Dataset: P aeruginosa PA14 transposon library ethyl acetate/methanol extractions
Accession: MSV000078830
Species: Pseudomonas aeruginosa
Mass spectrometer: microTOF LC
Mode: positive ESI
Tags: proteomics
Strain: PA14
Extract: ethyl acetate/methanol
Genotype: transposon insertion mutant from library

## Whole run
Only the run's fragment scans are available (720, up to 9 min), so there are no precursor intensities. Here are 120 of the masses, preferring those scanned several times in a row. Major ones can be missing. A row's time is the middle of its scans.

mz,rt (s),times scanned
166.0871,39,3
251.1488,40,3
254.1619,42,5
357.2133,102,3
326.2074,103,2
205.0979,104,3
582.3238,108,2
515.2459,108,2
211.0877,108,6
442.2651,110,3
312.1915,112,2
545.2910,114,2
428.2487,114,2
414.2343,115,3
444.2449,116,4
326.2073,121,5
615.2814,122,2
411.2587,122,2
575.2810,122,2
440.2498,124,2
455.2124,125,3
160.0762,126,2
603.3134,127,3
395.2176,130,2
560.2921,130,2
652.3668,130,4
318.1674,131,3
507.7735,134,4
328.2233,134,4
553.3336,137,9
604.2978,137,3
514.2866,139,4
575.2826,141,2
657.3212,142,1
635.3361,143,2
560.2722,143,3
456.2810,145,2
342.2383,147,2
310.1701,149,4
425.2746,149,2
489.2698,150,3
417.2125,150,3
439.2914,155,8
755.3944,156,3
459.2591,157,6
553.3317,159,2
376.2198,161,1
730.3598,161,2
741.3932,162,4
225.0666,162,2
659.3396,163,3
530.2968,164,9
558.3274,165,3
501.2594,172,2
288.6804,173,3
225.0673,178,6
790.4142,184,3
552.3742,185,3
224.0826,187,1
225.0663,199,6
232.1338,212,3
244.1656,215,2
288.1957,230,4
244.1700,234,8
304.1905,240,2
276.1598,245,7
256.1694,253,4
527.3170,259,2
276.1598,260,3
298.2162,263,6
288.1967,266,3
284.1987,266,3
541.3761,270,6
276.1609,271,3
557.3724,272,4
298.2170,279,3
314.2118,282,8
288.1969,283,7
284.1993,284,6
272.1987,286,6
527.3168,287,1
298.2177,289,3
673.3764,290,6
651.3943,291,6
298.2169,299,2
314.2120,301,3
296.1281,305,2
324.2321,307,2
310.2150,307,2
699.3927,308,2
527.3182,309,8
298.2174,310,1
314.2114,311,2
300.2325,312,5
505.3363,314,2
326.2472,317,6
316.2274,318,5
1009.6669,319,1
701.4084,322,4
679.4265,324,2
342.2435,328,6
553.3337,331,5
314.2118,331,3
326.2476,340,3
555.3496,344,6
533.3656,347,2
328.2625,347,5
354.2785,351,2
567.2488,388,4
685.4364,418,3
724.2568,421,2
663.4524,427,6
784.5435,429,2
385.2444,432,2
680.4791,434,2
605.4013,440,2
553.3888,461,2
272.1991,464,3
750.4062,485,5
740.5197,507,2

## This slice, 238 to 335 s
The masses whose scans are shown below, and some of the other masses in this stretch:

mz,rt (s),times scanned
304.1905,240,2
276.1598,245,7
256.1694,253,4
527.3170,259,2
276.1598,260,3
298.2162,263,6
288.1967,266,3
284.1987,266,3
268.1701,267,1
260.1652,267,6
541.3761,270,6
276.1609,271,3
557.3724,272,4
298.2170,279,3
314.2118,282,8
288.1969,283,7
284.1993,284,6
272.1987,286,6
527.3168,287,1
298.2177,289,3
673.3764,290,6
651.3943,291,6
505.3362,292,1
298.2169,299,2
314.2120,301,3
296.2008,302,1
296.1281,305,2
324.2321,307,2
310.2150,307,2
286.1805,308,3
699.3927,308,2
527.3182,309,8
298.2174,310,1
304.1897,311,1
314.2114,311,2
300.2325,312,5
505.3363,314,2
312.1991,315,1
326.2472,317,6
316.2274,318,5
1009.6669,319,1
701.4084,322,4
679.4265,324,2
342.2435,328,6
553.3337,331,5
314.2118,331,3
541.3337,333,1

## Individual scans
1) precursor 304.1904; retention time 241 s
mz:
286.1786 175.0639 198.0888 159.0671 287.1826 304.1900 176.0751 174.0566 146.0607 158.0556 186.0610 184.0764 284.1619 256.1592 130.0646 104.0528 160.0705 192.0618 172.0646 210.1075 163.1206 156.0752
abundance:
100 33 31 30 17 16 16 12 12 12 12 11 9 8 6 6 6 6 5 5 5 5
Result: Ion formula C18H26NO3+; adduct and structure open. Likely class: Quinolines and derivatives. A better scan would help confirm this.
Annotated peaks:
m/z 130.0646 C9H8N+
m/z 146.0607 C9H8NO+
m/z 174.0566 C10H8NO2+
m/z 286.1786 C18H24NO2+ (loss of H2O)
m/z 304.1900 C18H26NO3+ (precursor)

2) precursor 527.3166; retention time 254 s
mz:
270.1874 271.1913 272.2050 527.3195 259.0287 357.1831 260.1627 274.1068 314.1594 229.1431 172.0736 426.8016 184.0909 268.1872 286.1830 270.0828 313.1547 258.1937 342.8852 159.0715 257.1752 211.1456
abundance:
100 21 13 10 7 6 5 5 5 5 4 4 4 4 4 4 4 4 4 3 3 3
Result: Best ion formula, uncertain: C26H48NaO9+. Much of the strong signal is not assigned to this ion.

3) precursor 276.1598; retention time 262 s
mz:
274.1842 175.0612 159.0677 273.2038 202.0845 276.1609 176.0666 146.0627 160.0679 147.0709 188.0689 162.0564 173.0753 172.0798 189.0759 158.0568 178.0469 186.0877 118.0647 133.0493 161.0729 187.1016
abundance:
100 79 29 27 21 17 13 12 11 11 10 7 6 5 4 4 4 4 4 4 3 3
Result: Likely formula C16H21NO3 ([M+H]+, ion C16H22NO3+). Much of the strong signal is not assigned to this ion.

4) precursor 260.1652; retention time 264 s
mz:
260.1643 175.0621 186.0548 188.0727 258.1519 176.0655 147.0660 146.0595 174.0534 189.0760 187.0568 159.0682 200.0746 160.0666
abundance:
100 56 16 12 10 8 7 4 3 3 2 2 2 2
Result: Likely formula C16H21NO2 ([M+H]+, ion C16H22NO2+).
Chance of each structure for C16H21NO2 [M+H]+:
2-heptyl-3-hydroxy-4(1H)-Quinolone, CCCCCCCc1nc2ccccc2c(O)c1O, p=0.38
none of these, p=0.62
Annotated peaks:
m/z 146.0595 C9H8NO+
m/z 174.0534 C10H8NO2+ (loss of C6H14)
m/z 188.0727 C11H10NO2+ (loss of C5H12)
m/z 260.1643 C16H22NO2+ (precursor)

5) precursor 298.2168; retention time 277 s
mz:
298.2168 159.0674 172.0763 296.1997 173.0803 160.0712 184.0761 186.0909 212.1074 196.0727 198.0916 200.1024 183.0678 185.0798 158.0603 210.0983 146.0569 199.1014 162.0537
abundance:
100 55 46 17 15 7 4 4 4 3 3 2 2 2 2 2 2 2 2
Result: Tentatively CCCCCCCCC=CCc1cc(=O)c2ccccc2[nH]1 or a related isomer (C20H27NO, [M+H]+). Likely class: Quinolines and derivatives.
Annotated peaks:
m/z 158.0603 C10H8NO+
m/z 172.0763 C11H10NO+
m/z 184.0761 C12H10NO+
m/z 186.0909 C12H12NO+
m/z 198.0916 C13H12NO+
m/z 212.1074 C14H14NO+ (loss of C6H14)
m/z 298.2168 C20H28NO+ (precursor)

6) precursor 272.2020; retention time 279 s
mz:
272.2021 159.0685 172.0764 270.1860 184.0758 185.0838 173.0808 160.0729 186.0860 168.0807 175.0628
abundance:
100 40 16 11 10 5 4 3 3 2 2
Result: Tentatively 2-Nonylquinolin-4(1h)-One, CCCCCCCCCc1cc(=O)c2ccccc2[nH]1 (C18H25NO, [M+H]+). Likely class: Quinolines and derivatives.
Chance of each structure for C18H25NO [M+H]+:
2-Nonylquinolin-4(1h)-One, CCCCCCCCCc1cc(=O)c2ccccc2[nH]1, p=0.65
3-methyl-2-octyl-1H-quinolin-4-one, CCCCCCCCc1[nH]c2ccccc2c(=O)c1C, p=0.04
none of these, p=0.31
Annotated peaks:
m/z 172.0764 C11H10NO+
m/z 272.2021 C18H26NO+ (precursor)

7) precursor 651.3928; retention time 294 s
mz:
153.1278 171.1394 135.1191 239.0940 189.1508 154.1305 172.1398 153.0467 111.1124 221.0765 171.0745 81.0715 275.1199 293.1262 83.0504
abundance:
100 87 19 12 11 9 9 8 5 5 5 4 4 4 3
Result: Tentatively Rha-Rha-C10-C10, CCCCCCCC(CC(=O)O)OC(=O)CC(CCCCCCC)OC1OC(C)C(O)C(O)C1OC1OC(C)C(O)C(O)C1O or a related isomer (C32H58O13, [M+H]+). Likely class: Fatty Acyls.
Annotated peaks:
m/z 153.1278 C10H17O+
m/z 171.1394 C10H19O2+
m/z 239.0940 C12H15O5+

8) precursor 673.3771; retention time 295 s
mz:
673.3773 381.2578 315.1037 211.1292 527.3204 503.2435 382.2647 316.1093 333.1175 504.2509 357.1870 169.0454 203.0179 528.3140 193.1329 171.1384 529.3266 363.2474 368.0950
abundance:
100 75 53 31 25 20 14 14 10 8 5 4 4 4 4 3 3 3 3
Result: Comes out with scan 7, and the two masses fit one molecule, C32H58O13, as [M+H]+ there and [M+Na]+ here. Tentatively Rha-Rha-C10-C10, CCCCCCCC(CC(=O)O)OC(=O)CC(CCCCCCC)OC1OC(C)C(O)C(O)C1OC1OC(C)C(O)C(O)C1O or a related isomer (C32H58O13, [M+Na]+). Likely class: Fatty Acyls.
Annotated peaks:
m/z 169.0454 C6H10NaO4+
m/z 171.1384 C10H19O2+
m/z 211.1292 C10H20NaO3+
m/z 363.2474 C20H36NaO4+
m/z 381.2578 C20H38NaO5+
m/z 673.3773 C32H58NaO13+ (precursor)

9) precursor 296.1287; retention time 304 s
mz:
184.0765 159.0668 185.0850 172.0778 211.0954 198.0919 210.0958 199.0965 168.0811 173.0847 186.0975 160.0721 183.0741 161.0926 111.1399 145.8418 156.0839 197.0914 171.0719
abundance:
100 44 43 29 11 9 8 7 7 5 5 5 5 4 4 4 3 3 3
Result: Reads as calcium adduct ion (CaC14H24O4+).

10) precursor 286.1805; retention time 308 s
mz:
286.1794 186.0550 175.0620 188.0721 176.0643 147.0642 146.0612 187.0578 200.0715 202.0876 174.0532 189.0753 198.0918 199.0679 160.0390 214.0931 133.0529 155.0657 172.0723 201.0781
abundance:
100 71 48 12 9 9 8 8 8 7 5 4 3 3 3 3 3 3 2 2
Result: Reads as calcium adduct ion (CaC15H29NNa+).

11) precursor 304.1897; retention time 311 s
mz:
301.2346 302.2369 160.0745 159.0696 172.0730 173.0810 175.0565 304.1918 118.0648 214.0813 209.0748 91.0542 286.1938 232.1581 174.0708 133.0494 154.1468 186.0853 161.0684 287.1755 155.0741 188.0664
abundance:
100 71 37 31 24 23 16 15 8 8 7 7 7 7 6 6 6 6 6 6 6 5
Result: Best ion formula, uncertain: C18H26NO3+. A better scan would help confirm this. Much of the strong signal is not assigned to this ion.

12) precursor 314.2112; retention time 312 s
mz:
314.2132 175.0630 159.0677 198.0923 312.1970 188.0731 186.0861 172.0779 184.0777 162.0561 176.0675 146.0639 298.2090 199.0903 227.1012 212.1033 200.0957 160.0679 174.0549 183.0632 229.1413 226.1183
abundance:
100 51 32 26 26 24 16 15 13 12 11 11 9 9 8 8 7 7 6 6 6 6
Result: Likely formula C20H27NO2 ([M+H]+, ion C20H28NO2+).

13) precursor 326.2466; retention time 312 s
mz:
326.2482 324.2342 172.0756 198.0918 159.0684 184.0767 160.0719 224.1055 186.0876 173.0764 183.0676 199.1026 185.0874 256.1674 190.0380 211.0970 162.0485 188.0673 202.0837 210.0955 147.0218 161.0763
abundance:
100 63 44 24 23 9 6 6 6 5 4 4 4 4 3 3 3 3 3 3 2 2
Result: Likely formula C22H31NO ([M+H]+, ion C22H32NO+). Likely class: Quinolines and derivatives.
Annotated peaks:
m/z 172.0756 C11H10NO+
m/z 184.0767 C12H10NO+
m/z 198.0918 C13H12NO+
m/z 256.1674 C17H22NO+ (loss of C5H10)
m/z 326.2482 C22H32NO+ (precursor)

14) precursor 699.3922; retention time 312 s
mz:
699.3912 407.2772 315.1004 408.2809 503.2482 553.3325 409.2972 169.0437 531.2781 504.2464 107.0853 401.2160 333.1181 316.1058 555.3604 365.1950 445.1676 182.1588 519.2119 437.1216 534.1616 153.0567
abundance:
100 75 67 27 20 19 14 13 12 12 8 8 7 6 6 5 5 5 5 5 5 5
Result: Likely formula C34H60O13 ([M+Na]+, ion C34H60NaO13+). Likely class: Fatty Acyls.
Chance of each structure for C34H60O13 [M+Na]+:
CCCCCCCC=CC(CC(=O)O)OC(=O)CC(CCCCCCC)OC1OC(C)C(O)C(O)C1OC1OC(C)C(O)C(O)C1O (in silico), p=0.12
none of these, p=0.88
Annotated peaks:
m/z 107.0853 C8H11+
m/z 437.1216 C15H26NaO13+
m/z 553.3325 C28H50NaO9+
m/z 699.3912 C34H60NaO13+ (precursor)

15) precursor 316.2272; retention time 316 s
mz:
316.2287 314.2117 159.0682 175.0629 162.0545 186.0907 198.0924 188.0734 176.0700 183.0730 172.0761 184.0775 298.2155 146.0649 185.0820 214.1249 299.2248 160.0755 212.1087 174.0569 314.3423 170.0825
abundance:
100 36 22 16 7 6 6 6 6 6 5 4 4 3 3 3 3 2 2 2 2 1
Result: Likely formula C20H29NO2 ([M+H]+, ion C20H30NO2+). Likely class: Quinolines and derivatives.
Chance of each structure for C20H29NO2 [M+H]+:
1-hydroxy-2-undecylquinolin-4-one, CCCCCCCCCCCc1cc(=O)c2ccccc2n1O, p=0.50
3-hydroxy-2-undecyl-1H-quinolin-4-one, CCCCCCCCCCCc1[nH]c2ccccc2c(=O)c1O, p=0.07
2-decyl-1-hydroxy-3-methylquinolin-4-one, CCCCCCCCCCc1c(C)c(=O)c2ccccc2n1O, p=0.04
none of these, p=0.39
Annotated peaks:
m/z 160.0755 C10H10NO+
m/z 162.0545 C9H8NO2+
m/z 172.0761 C11H10NO+
m/z 174.0569 C10H8NO2+
m/z 176.0700 C10H10NO2+
m/z 186.0907 C12H12NO+
m/z 214.1249 C14H16NO+
m/z 298.2155 C20H28NO+ (loss of H2O)
m/z 316.2287 C20H30NO2+ (precursor)

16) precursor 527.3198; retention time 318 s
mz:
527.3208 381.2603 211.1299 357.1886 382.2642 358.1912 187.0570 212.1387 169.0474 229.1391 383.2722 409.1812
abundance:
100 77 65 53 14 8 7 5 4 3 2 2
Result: [M+Na]+ of C26H48O9; probably Rha-C10-C10, CCCCCCCC(CC(=O)O)OC(=O)CC(CCCCCCC)OC1OC(C)C(O)C(O)C1O or a near isomer. Likely class: Fatty Acyls.
Annotated peaks:
m/z 169.0474 C6H10NaO4+
m/z 187.0570 C6H12NaO5+
m/z 211.1299 C10H20NaO3+
m/z 229.1391 C10H22NaO4+
m/z 381.2603 C20H38NaO5+
m/z 527.3208 C26H48NaO9+ (precursor)

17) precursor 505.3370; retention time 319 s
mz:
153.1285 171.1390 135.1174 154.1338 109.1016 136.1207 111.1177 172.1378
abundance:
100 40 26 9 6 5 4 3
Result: [M+H]+ of C26H48O9; probably Rha-C10-C10, CCCCCCCC(CC(=O)O)OC(=O)CC(CCCCCCC)OC1OC(C)C(O)C(O)C1O or a near isomer. Likely class: Fatty Acyls.
Annotated peaks:
m/z 109.1016 C8H13+
m/z 135.1174 C10H15+
m/z 153.1285 C10H17O+
m/z 171.1390 C10H19O2+

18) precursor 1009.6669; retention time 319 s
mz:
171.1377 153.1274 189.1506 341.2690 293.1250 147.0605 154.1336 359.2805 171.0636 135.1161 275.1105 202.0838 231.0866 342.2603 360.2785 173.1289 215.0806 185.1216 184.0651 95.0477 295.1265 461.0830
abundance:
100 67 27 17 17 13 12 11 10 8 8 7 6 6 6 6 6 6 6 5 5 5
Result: Best ion formula, uncertain: C52H97O18+.
Annotated peaks:
m/z 95.0477 C6H7O+
m/z 135.1161 C10H15+
m/z 153.1274 C10H17O+
m/z 171.0636 C8H11O4+
m/z 171.1377 C10H19O2+
m/z 189.1506 C10H21O3+
m/z 231.0866 C10H15O6+
m/z 275.1105 C12H19O7+
m/z 293.1250 C12H21O8+
m/z 341.2690 C20H37O4+
m/z 359.2805 C20H39O5+

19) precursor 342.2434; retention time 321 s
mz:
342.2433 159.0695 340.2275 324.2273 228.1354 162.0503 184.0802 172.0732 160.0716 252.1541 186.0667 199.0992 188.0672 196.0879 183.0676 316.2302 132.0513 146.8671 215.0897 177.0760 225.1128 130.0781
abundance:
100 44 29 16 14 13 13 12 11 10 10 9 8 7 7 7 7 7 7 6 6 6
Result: Best ion formula, uncertain: C22H32NO2+.

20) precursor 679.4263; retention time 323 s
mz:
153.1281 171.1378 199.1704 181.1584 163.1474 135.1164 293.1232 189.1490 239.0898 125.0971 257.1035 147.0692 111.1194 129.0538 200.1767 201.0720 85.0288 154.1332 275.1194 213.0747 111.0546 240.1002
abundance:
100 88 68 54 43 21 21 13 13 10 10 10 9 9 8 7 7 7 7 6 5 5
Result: Tentatively CCCCCCCCCC(CC(=O)OC(CCCCCCC)CC(=O)O)OC1OC(C)C(O)C(O)C1OC1OC(C)C(O)C(O)C1O or a related isomer (C34H62O13, [M+H]+). Likely class: Fatty Acyls.
Chance of each structure for C34H62O13 [M+H]+:
CCCCCCCCCC(CC(=O)OC(CCCCCCC)CC(=O)O)OC1OC(C)C(O)C(O)C1OC1OC(C)C(O)C(O)C1O, p=0.18
CCCCCCCCCC(CC(=O)O)OC(=O)CC(CCCCCCC)OC1OC(C)C(O)C(O)C1OC1OC(C)C(O)C(O)C1O, p=0.14
none of these, p=0.68
Annotated peaks:
m/z 85.0288 C4H5O2+
m/z 125.0971 C8H13O+
m/z 129.0538 C6H9O3+
m/z 135.1164 C10H15+
m/z 153.1281 C10H17O+
m/z 163.1474 C12H19+
m/z 171.1378 C10H19O2+
m/z 181.1584 C12H21O+
m/z 189.1490 C10H21O3+
m/z 199.1704 C12H23O2+
m/z 201.0720 C16H9+
m/z 213.0747 C10H13O5+
m/z 239.0898 C12H15O5+
m/z 257.1035 C12H17O6+
m/z 293.1232 C12H21O8+

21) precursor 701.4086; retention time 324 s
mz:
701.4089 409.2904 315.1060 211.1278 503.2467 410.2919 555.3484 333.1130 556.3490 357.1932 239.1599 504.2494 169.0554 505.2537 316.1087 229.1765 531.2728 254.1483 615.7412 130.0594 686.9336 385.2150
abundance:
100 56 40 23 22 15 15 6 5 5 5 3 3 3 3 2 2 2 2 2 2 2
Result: Comes out with scan 20, and together they fit one molecule, C34H62O13, as [M+H]+ there and [M+Na]+ here. So this ion is probably C34H62NaO13+.
Annotated peaks:
m/z 239.1599 C12H24NaO3+
m/z 357.1932 C18H29O7+
m/z 555.3484 C28H52NaO9+
m/z 701.4089 C34H62NaO13+ (precursor)

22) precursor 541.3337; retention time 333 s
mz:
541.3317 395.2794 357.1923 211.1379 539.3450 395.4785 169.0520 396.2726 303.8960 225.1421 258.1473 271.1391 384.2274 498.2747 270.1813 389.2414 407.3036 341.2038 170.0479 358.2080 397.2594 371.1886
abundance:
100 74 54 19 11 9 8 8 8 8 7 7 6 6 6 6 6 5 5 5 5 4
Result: Likely formula C27H50O9 ([M+Na]+, ion C27H50NaO9+). Likely class: Fatty Acyls. A better scan would help confirm this.
Chance of each structure for C27H50O9 [M+Na]+:
CCCCCCCCC(CC(=O)O)OC(=O)CC(CCCCCCC)OC1OC(C)C(O)C(O)C1O (in silico), p=0.13
CCCCCCCC(CC(=O)OC)OC(=O)CC(CCCCCCC)OC1OC(C)C(O)C(O)C1O (in silico), p=0.05
none of these, p=0.82
Annotated peaks:
m/z 271.1391 C10H23O8+
m/z 407.3036 C21H43O7+
m/z 541.3317 C27H50NaO9+ (precursor)

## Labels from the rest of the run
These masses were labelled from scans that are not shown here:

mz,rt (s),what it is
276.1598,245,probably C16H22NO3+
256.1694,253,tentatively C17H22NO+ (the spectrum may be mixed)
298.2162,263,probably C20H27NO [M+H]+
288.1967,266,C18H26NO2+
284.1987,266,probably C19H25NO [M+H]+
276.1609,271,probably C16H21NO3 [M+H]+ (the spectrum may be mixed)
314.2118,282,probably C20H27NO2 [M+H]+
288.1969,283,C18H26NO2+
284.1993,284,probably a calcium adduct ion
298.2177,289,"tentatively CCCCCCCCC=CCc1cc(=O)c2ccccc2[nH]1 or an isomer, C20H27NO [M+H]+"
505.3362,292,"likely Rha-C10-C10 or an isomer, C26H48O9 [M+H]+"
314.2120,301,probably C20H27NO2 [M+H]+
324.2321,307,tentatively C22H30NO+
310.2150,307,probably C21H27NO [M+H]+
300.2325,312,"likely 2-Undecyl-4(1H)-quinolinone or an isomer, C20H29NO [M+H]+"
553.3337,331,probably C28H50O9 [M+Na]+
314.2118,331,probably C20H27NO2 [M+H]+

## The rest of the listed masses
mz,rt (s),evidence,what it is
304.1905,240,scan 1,probably C18H26NO3+
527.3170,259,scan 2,tentatively C26H48NaO9+ (the spectrum may be mixed)
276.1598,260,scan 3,probably C16H21NO3 [M+H]+ (the spectrum may be mixed)
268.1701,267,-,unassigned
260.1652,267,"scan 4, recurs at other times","probably C16H21NO2 [M+H]+ (perhaps background, or a peak's tail)"
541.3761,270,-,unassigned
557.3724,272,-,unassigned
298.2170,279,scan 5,"tentatively CCCCCCCCC=CCc1cc(=O)c2ccccc2[nH]1 or an isomer, C20H27NO [M+H]+"
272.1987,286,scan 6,"tentatively 2-Nonylquinolin-4(1h)-One, C18H25NO [M+H]+"
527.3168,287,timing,probably [M+Na]+ of the molecule that gives 505.3362 (likely Rha-C10-C10 or an isomer)
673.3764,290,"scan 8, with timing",probably [M+Na]+ of the molecule that gives 651.3943 (tentatively Rha-Rha-C10-C10 or an isomer)
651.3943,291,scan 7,"tentatively Rha-Rha-C10-C10 or an isomer, C32H58O13 [M+H]+"
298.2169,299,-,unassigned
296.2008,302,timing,probably [M+H-H2O]+ of the molecule that gives 314.2120 (C20H27NO2)
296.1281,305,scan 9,probably a calcium adduct ion
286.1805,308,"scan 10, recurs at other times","probably a calcium adduct ion (perhaps background, or a peak's tail)"
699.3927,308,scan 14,probably C34H60O13 [M+Na]+
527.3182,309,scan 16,"likely Rha-C10-C10 or an isomer, C26H48O9 [M+Na]+"
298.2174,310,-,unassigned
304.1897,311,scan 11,tentatively C18H26NO3+ (the spectrum may be mixed)
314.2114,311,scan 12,probably C20H27NO2 [M+H]+
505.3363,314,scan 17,"likely Rha-C10-C10 or an isomer, C26H48O9 [M+H]+"
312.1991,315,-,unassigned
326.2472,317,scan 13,probably C22H31NO [M+H]+
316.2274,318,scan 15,probably C20H29NO2 [M+H]+
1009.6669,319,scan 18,tentatively C52H97O18+
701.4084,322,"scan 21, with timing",probably [M+Na]+ of the molecule that gives 679.4265 (C34H62O13)
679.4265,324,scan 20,"tentatively CCCCCCCCCC(CC(=O)OC(CCCCCCC)CC(=O)O)OC1OC(C)C(O)C(O)C1OC1OC(C)C(O)C(O)C1O or an isomer, C34H62O13 [M+H]+"
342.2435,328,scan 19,tentatively C22H32NO2+
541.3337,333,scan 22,probably C27H50O9 [M+Na]+

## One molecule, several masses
- At 291 s, 2 masses probably come from one molecule, tentatively Rha-Rha-C10-C10 or an isomer (C32H58O13): 651.3943 [M+H]+ and 673.3764 [M+Na]+.
- At 292 s, 2 masses probably come from one molecule, likely Rha-C10-C10 or an isomer (C26H48O9): 505.3362 [M+H]+ and 527.3168 [M+Na]+.
- At 301 s, 2 masses probably come from one molecule, C20H27NO2: 314.2120 [M+H]+ and 296.2008 [M+H-H2O]+.
- At 324 s, 2 masses probably come from one molecule, tentatively CCCCCCCCCC(CC(=O)OC(CCCCCCC)CC(=O)O)OC1OC(C)C(O)C(O)C1OC1OC(C)C(O)C(O)C1O or an isomer (C34H62O13): 679.4265 [M+H]+ and 701.4084 [M+Na]+.